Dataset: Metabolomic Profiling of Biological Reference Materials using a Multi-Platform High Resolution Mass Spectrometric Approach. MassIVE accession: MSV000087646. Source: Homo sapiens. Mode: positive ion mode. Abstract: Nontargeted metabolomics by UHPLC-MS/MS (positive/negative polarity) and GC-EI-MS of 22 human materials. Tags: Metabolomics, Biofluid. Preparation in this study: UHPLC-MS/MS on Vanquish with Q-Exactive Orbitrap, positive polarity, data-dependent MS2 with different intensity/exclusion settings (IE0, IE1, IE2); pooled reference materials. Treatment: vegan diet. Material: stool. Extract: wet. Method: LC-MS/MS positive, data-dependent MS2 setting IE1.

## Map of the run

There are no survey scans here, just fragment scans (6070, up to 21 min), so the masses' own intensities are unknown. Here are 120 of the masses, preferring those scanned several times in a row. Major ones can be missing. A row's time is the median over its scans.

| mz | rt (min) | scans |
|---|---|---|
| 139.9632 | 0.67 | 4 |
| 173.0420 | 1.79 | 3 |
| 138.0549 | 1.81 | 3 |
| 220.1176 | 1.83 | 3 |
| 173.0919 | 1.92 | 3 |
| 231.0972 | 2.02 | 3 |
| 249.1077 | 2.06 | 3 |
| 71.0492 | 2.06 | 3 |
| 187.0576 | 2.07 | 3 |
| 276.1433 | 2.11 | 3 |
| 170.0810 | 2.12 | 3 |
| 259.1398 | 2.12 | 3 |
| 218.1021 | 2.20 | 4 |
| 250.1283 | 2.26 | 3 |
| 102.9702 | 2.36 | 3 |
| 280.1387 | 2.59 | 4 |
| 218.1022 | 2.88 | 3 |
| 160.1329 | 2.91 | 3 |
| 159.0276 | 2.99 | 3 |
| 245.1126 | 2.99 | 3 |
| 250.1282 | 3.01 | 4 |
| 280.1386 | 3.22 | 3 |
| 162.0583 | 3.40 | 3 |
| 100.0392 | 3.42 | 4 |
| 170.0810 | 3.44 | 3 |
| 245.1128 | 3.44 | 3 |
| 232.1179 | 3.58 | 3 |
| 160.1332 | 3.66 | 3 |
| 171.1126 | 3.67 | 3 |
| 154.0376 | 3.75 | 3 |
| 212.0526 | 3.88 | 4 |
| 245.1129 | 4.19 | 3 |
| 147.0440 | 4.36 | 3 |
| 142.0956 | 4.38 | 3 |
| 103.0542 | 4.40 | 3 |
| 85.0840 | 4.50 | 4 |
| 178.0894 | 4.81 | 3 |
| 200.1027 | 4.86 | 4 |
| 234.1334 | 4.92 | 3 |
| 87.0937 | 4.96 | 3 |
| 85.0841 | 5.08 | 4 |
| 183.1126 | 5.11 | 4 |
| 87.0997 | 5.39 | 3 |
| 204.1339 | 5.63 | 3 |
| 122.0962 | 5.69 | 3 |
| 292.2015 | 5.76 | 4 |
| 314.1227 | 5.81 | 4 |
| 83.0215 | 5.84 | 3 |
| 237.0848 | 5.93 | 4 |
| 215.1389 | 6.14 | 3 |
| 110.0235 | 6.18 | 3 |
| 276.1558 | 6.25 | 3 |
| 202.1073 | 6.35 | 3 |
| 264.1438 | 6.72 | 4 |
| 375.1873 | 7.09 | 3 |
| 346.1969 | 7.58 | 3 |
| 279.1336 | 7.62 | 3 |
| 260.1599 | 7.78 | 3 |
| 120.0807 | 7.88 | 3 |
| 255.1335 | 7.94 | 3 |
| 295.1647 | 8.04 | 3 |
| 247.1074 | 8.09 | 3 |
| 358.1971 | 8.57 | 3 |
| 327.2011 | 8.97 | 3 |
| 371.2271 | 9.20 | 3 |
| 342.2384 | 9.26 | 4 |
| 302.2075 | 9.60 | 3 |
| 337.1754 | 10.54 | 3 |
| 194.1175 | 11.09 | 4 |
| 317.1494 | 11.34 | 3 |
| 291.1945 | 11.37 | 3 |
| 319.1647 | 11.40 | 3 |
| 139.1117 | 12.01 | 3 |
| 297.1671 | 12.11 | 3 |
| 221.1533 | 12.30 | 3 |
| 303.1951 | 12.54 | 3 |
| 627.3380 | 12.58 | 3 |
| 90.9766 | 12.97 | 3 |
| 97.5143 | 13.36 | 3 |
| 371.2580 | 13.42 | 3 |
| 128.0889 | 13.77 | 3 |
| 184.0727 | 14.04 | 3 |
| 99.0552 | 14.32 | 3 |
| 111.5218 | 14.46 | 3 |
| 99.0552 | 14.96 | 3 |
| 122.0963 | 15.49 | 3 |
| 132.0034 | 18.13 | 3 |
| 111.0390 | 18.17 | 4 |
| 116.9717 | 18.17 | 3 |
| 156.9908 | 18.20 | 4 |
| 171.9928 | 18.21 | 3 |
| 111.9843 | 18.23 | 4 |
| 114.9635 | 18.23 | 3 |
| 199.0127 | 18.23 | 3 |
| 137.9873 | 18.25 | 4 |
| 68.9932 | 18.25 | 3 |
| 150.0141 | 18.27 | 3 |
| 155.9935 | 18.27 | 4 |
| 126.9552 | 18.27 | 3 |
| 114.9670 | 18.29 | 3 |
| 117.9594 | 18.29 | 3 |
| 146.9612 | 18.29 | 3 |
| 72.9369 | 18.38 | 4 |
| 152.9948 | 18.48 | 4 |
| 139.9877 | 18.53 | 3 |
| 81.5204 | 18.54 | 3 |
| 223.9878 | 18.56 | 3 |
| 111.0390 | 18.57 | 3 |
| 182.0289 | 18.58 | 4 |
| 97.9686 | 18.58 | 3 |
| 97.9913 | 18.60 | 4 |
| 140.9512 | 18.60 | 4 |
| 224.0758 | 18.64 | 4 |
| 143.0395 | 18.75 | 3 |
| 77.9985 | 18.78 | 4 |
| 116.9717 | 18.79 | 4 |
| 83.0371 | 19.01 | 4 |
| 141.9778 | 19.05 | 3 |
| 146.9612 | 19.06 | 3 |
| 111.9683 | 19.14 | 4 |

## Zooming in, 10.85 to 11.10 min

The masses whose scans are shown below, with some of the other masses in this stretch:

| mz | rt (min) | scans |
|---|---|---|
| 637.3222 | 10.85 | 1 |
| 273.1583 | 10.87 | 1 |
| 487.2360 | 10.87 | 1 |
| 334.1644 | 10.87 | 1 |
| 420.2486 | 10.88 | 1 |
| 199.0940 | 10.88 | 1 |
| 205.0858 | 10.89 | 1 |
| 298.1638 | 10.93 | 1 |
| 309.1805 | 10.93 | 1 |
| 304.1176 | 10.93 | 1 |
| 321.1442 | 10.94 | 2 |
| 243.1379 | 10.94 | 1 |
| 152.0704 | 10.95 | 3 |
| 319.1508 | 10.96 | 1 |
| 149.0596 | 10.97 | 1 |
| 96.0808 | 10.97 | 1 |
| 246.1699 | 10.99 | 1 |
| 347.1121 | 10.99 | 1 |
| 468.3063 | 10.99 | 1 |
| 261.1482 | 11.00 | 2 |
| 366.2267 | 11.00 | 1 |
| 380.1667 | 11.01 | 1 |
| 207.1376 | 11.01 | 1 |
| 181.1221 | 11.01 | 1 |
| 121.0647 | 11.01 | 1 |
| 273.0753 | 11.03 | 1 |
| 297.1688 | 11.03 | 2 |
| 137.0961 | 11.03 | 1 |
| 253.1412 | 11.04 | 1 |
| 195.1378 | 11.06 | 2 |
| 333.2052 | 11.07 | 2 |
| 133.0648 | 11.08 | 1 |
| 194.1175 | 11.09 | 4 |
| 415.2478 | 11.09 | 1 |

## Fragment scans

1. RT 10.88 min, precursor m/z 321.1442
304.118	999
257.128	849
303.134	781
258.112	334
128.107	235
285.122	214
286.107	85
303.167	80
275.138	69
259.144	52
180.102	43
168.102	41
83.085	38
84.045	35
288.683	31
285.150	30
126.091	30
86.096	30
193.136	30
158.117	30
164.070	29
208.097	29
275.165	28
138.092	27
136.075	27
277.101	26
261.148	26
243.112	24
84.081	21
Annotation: Composition C16H21N2O5+; not identified further. (p = 1.00).
Fragment ions:
  128.107: C7H14NO+
  168.102: C9H14NO2+
  180.102: C10H14NO2+
  257.128: C15H17N2O2+
  258.112: C15H16NO3+
  259.144: C15H19N2O2+
  285.122: C16H17N2O3+
  286.107: C16H16NO4+
  303.134: C16H19N2O4+
  304.118: C16H18NO5+

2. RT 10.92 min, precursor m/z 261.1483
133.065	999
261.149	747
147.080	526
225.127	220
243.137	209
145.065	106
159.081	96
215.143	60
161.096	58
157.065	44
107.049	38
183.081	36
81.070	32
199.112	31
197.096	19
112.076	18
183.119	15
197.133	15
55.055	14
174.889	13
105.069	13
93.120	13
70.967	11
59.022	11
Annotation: Composition C16H21O3+; not identified further. (p = 0.99).
Fragment ions:
  133.065: C9H9O+
  145.065: C10H9O+
  147.080: C10H11O+
  157.065: C11H9O+
  159.081: C11H11O+
  161.096: C11H13O+
  215.143: C15H19O+
  225.127: C16H17O+
  243.137: C16H19O2+
  261.149: C16H21O3+ precursor

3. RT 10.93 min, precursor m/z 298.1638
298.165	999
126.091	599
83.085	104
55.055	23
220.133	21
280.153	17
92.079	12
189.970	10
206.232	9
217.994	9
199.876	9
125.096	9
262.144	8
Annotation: Formula candidates: C15H24NO5+ 0.83. If right, neutral C15H23NO5, [M+H]+. Assuming C15H24NO5+: peaks explained: 126.091 C7H12NO+, 83.085 C6H11+. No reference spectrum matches.

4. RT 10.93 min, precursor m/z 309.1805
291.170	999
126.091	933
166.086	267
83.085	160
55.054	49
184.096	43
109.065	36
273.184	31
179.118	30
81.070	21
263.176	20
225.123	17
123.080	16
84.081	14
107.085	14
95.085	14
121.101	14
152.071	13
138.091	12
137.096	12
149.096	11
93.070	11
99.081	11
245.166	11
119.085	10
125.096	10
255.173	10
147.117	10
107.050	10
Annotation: Best ion formula, uncertain: C16H25N2O4+. The call may need more than this one scan. (p = 0.69).
Fragment ions:
  55.054: C4H7+
  83.085: C6H11+
  126.091: C7H12NO+
  166.086: C9H12NO2+
  184.096: C9H14NO3+
  291.170: C16H23N2O3+

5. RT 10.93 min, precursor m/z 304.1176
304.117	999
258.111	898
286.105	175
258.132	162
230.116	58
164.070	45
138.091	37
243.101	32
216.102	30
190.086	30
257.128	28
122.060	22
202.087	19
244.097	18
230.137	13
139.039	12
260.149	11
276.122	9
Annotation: Composition C16H18NO5+; not identified further.

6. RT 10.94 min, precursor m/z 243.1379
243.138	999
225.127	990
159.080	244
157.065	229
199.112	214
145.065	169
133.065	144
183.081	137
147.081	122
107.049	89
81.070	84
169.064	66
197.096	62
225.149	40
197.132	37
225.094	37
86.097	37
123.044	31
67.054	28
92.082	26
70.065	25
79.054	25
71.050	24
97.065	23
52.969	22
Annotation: Composition C16H19O2+; not identified further. (p = 1.00).
Fragment ions:
  81.070: C6H9+
  107.049: C7H7O+
  133.065: C9H9O+
  145.065: C10H9O+
  147.081: C10H11O+
  157.065: C11H9O+
  159.080: C11H11O+
  169.064: C12H9O+
  183.081: C13H11O+
  197.096: C14H13O+
  199.112: C14H15O+
  225.127: C16H17O+
  243.138: C16H19O2+ precursor

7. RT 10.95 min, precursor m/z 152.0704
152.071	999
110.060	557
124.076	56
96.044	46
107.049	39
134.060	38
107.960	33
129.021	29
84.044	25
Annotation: Composition C8H10NO2+; not identified further. (p = 1.00).
Fragment ions:
  84.044: C4H6NO+
  96.044: C5H6NO+
  107.049: C7H7O+
  110.060: C6H8NO+
  124.076: C7H10NO+
  134.060: C8H8NO+
  152.071: C8H10NO2+ precursor

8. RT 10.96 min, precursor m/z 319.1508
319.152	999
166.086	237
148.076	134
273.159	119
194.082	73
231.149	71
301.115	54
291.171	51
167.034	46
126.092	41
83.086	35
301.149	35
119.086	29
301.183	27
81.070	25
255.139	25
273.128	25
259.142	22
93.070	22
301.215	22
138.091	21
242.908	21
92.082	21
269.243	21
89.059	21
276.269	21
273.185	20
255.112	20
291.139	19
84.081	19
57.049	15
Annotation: Best ion formula, uncertain: C16H24NaO5+. Another ion of the same compound would help confirm this.

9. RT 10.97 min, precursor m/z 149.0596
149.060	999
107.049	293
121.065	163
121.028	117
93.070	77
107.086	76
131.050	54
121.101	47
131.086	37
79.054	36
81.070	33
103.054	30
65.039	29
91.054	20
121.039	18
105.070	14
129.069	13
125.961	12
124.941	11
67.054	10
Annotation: Composition C9H9O2+; not identified further. (p = 1.00).
Fragment ions:
  65.039: C5H5+
  79.054: C6H7+
  91.054: C7H7+
  93.070: C7H9+
  103.054: C8H7+
  105.070: C8H9+
  107.049: C7H7O+
  121.028: C7H5O2+
  121.065: C8H9O+
  131.050: C9H7O+
  149.060: C9H9O2+ precursor

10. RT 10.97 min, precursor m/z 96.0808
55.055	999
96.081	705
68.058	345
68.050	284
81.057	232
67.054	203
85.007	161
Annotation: Composition C6H10N+; not identified further. (p = 0.99).
Fragment ions:
  55.055: C4H7+
  67.054: C5H7+
  68.050: C4H6N+
  96.081: C6H10N+ precursor

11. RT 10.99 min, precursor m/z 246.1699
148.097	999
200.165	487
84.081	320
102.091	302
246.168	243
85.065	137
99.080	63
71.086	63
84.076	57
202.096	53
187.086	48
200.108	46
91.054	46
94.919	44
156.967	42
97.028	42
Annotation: Composition C12H24NO4+; not identified further. (p = 1.00).
Fragment ions:
  71.086: C5H11+
  84.081: C5H10N+
  85.065: C5H9O+
  91.054: C7H7+
  97.028: C5H5O2+
  99.080: C6H11O+
  102.091: C5H12NO+
  148.097: C6H14NO3+
  200.165: C11H22NO2+
  246.168: C12H24NO4+ precursor

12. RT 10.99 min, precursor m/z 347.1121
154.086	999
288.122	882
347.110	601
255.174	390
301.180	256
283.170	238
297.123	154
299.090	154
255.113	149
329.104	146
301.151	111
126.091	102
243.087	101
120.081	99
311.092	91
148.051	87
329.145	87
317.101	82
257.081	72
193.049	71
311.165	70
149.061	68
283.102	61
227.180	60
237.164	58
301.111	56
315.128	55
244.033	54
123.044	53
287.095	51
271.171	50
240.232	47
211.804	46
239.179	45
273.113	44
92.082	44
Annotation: By mass alone: 154.086 C8H12NO2+, 126.091 C7H12NO+, 123.044 C7H7O2+, 120.081 C8H10N+. Formula: undetermined. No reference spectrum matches.

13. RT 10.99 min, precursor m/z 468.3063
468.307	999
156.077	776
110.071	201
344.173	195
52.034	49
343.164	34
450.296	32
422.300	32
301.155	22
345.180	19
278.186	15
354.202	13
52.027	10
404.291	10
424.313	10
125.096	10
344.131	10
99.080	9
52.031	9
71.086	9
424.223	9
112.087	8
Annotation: C24H42N3O6+; most likely C24H41N3O6 as [M+H]+. No structure assigned. (p = 0.92).
Fragment ions:
  110.071: C5H8N3+
  156.077: C6H10N3O2+
  422.300: C23H40N3O4+
  450.296: C24H40N3O5+
  468.307: C24H42N3O6+ precursor

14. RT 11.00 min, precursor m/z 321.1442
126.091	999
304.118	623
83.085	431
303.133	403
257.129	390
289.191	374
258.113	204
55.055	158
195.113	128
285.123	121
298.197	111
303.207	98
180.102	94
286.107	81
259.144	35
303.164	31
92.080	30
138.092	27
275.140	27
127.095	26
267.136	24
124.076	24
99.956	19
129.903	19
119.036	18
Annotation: Composition C16H21N2O5+; not identified further. (p = 0.98).
Fragment ions:
  55.055: C4H7+
  83.085: C6H11+
  126.091: C7H12NO+
  180.102: C10H14NO2+
  195.113: C10H15N2O2+
  257.129: C15H17N2O2+
  258.113: C15H16NO3+
  285.123: C16H17N2O3+
  286.107: C16H16NO4+
  303.133: C16H19N2O4+
  304.118: C16H18NO5+

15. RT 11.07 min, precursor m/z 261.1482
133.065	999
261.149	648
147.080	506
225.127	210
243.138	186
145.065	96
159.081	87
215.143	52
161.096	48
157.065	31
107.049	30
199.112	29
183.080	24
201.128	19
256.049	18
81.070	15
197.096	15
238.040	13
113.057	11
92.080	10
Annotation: Composition C16H21O3+; not identified further. (p = 0.99).
Fragment ions:
  133.065: C9H9O+
  145.065: C10H9O+
  147.080: C10H11O+
  159.081: C11H11O+
  161.096: C11H13O+
  215.143: C15H19O+
  225.127: C16H17O+
  243.138: C16H19O2+
  261.149: C16H21O3+ precursor

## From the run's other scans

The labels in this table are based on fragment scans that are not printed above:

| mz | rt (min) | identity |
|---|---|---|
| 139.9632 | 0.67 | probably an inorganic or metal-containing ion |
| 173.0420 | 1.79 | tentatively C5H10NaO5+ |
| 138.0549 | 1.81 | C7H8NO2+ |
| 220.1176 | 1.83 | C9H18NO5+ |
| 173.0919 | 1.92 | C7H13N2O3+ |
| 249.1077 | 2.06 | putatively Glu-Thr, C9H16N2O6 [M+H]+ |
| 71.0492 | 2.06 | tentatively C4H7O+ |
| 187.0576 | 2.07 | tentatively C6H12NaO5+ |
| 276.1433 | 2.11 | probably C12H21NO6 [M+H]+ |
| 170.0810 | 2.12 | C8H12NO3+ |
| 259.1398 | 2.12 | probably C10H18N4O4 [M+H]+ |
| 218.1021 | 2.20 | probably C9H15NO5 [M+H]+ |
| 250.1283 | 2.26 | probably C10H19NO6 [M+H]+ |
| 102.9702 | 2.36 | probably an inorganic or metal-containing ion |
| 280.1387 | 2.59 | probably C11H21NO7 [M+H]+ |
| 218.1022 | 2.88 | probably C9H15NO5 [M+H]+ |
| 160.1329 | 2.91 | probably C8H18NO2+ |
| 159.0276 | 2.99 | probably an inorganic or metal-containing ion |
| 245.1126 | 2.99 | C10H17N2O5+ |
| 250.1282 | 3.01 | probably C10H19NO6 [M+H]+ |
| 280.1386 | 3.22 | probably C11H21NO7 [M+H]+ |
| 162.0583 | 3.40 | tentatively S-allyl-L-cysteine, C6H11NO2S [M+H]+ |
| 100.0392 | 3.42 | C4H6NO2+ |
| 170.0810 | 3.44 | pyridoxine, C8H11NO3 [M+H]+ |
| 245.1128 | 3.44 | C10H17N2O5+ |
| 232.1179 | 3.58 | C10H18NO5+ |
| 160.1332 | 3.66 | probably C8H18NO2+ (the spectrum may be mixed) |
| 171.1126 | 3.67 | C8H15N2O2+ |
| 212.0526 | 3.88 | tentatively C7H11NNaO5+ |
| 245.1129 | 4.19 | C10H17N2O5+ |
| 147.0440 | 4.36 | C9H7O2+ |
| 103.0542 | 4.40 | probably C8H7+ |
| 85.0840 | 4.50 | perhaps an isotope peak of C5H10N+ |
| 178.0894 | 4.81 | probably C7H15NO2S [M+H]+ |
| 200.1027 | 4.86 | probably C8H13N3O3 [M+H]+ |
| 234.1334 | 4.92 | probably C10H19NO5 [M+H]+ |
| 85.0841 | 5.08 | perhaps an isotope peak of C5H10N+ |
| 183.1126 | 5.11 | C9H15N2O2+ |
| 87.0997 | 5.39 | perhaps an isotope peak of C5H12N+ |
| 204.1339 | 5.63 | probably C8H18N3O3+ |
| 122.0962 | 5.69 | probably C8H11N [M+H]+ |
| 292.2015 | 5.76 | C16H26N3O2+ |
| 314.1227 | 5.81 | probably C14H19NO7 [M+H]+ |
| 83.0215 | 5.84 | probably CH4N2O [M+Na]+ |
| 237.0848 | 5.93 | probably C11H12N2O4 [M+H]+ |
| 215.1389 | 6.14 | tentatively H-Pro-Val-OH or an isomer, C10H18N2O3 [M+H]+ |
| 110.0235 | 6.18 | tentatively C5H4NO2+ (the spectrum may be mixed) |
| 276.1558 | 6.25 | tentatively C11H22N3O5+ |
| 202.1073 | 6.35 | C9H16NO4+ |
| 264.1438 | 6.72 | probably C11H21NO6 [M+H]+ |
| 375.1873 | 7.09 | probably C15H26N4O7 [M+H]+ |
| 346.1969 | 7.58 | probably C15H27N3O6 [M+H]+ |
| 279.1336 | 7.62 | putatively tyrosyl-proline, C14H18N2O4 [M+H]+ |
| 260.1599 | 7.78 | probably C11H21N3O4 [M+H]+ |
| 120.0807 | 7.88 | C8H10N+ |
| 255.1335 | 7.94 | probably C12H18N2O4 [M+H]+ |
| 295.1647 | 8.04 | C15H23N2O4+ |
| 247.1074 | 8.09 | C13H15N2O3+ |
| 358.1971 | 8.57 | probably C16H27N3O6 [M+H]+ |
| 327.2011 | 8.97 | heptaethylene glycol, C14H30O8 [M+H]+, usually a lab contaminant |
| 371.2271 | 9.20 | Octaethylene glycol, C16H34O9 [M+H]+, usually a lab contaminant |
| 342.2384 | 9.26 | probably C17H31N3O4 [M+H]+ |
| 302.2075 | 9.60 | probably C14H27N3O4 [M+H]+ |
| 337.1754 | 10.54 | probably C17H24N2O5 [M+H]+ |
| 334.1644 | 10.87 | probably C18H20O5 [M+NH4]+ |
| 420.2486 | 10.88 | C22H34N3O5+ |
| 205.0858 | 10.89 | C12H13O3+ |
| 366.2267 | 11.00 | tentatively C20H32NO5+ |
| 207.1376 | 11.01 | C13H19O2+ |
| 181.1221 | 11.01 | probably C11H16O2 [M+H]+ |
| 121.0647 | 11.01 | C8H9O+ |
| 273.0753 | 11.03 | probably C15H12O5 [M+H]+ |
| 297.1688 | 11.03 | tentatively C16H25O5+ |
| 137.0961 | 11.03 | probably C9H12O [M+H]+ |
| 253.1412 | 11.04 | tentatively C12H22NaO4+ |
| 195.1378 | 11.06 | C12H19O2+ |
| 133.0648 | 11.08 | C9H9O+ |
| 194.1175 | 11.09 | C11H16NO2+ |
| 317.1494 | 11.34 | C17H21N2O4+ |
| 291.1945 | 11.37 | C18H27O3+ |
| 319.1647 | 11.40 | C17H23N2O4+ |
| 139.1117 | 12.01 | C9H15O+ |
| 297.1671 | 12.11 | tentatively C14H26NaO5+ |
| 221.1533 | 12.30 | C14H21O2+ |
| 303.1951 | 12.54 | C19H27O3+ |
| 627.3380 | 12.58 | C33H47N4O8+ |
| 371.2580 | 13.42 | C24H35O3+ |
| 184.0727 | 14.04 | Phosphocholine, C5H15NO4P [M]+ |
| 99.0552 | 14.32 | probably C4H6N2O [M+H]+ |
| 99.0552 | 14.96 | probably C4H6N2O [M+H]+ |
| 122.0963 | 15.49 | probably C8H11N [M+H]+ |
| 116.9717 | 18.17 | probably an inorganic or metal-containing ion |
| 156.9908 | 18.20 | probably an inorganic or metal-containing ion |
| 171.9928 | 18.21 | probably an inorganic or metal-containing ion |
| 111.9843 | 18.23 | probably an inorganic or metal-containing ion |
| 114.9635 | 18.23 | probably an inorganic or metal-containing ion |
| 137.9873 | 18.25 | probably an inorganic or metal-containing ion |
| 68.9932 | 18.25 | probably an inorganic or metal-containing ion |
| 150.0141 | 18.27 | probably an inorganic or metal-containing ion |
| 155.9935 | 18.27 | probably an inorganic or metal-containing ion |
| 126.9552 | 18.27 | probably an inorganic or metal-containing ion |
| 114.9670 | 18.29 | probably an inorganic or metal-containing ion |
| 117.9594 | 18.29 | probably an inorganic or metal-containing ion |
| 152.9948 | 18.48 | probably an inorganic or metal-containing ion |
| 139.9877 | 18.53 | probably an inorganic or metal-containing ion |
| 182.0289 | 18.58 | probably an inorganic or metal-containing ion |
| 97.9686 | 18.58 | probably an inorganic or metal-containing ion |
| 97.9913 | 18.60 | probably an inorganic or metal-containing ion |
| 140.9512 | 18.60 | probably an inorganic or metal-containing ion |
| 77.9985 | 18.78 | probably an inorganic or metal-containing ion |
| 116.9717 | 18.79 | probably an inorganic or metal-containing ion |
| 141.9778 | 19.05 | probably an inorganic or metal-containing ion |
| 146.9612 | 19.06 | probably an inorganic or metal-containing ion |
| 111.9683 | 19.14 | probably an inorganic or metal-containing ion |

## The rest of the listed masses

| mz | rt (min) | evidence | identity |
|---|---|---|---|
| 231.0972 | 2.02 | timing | probably [M+H-H2O]+ of the molecule that gives 249.1077 (putatively Glu-Thr) |
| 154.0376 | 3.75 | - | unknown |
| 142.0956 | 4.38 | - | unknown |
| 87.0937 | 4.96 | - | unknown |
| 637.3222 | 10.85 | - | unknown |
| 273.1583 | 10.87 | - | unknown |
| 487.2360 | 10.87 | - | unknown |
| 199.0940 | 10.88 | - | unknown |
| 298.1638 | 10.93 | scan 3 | unknown |
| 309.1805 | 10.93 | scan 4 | tentatively C16H25N2O4+ |
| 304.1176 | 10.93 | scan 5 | probably C16H18NO5+ |
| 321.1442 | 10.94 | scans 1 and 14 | C16H21N2O5+ |
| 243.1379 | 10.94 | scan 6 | C16H19O2+ |
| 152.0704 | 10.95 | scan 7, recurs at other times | C8H10NO2+ (perhaps background, or a peak's tail) |
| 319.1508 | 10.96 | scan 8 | tentatively C16H24NaO5+ |
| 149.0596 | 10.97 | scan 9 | C9H9O2+ |
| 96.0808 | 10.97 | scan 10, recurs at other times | C6H10N+ (perhaps background, or a peak's tail) |
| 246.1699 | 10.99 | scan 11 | C12H24NO4+ |
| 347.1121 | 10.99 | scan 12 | unknown |
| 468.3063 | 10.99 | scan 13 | probably C24H41N3O6 [M+H]+ |
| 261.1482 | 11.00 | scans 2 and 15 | C16H21O3+ |
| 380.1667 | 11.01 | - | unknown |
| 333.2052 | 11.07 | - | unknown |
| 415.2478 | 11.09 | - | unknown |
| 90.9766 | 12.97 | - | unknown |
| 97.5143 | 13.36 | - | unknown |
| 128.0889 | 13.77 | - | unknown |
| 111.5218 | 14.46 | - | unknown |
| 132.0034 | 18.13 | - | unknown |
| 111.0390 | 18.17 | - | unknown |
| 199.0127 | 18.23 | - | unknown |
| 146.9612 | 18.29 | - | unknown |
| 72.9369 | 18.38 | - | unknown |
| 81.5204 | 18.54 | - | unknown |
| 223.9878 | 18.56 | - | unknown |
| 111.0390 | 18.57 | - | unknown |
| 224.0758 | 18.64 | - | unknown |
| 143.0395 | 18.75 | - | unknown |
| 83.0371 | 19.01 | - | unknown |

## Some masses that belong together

- At 2.06 min, 2 masses probably come from one molecule, putatively Glu-Thr (C9H16N2O6): 249.1077 [M+H]+ and 231.0972 [M+H-H2O]+.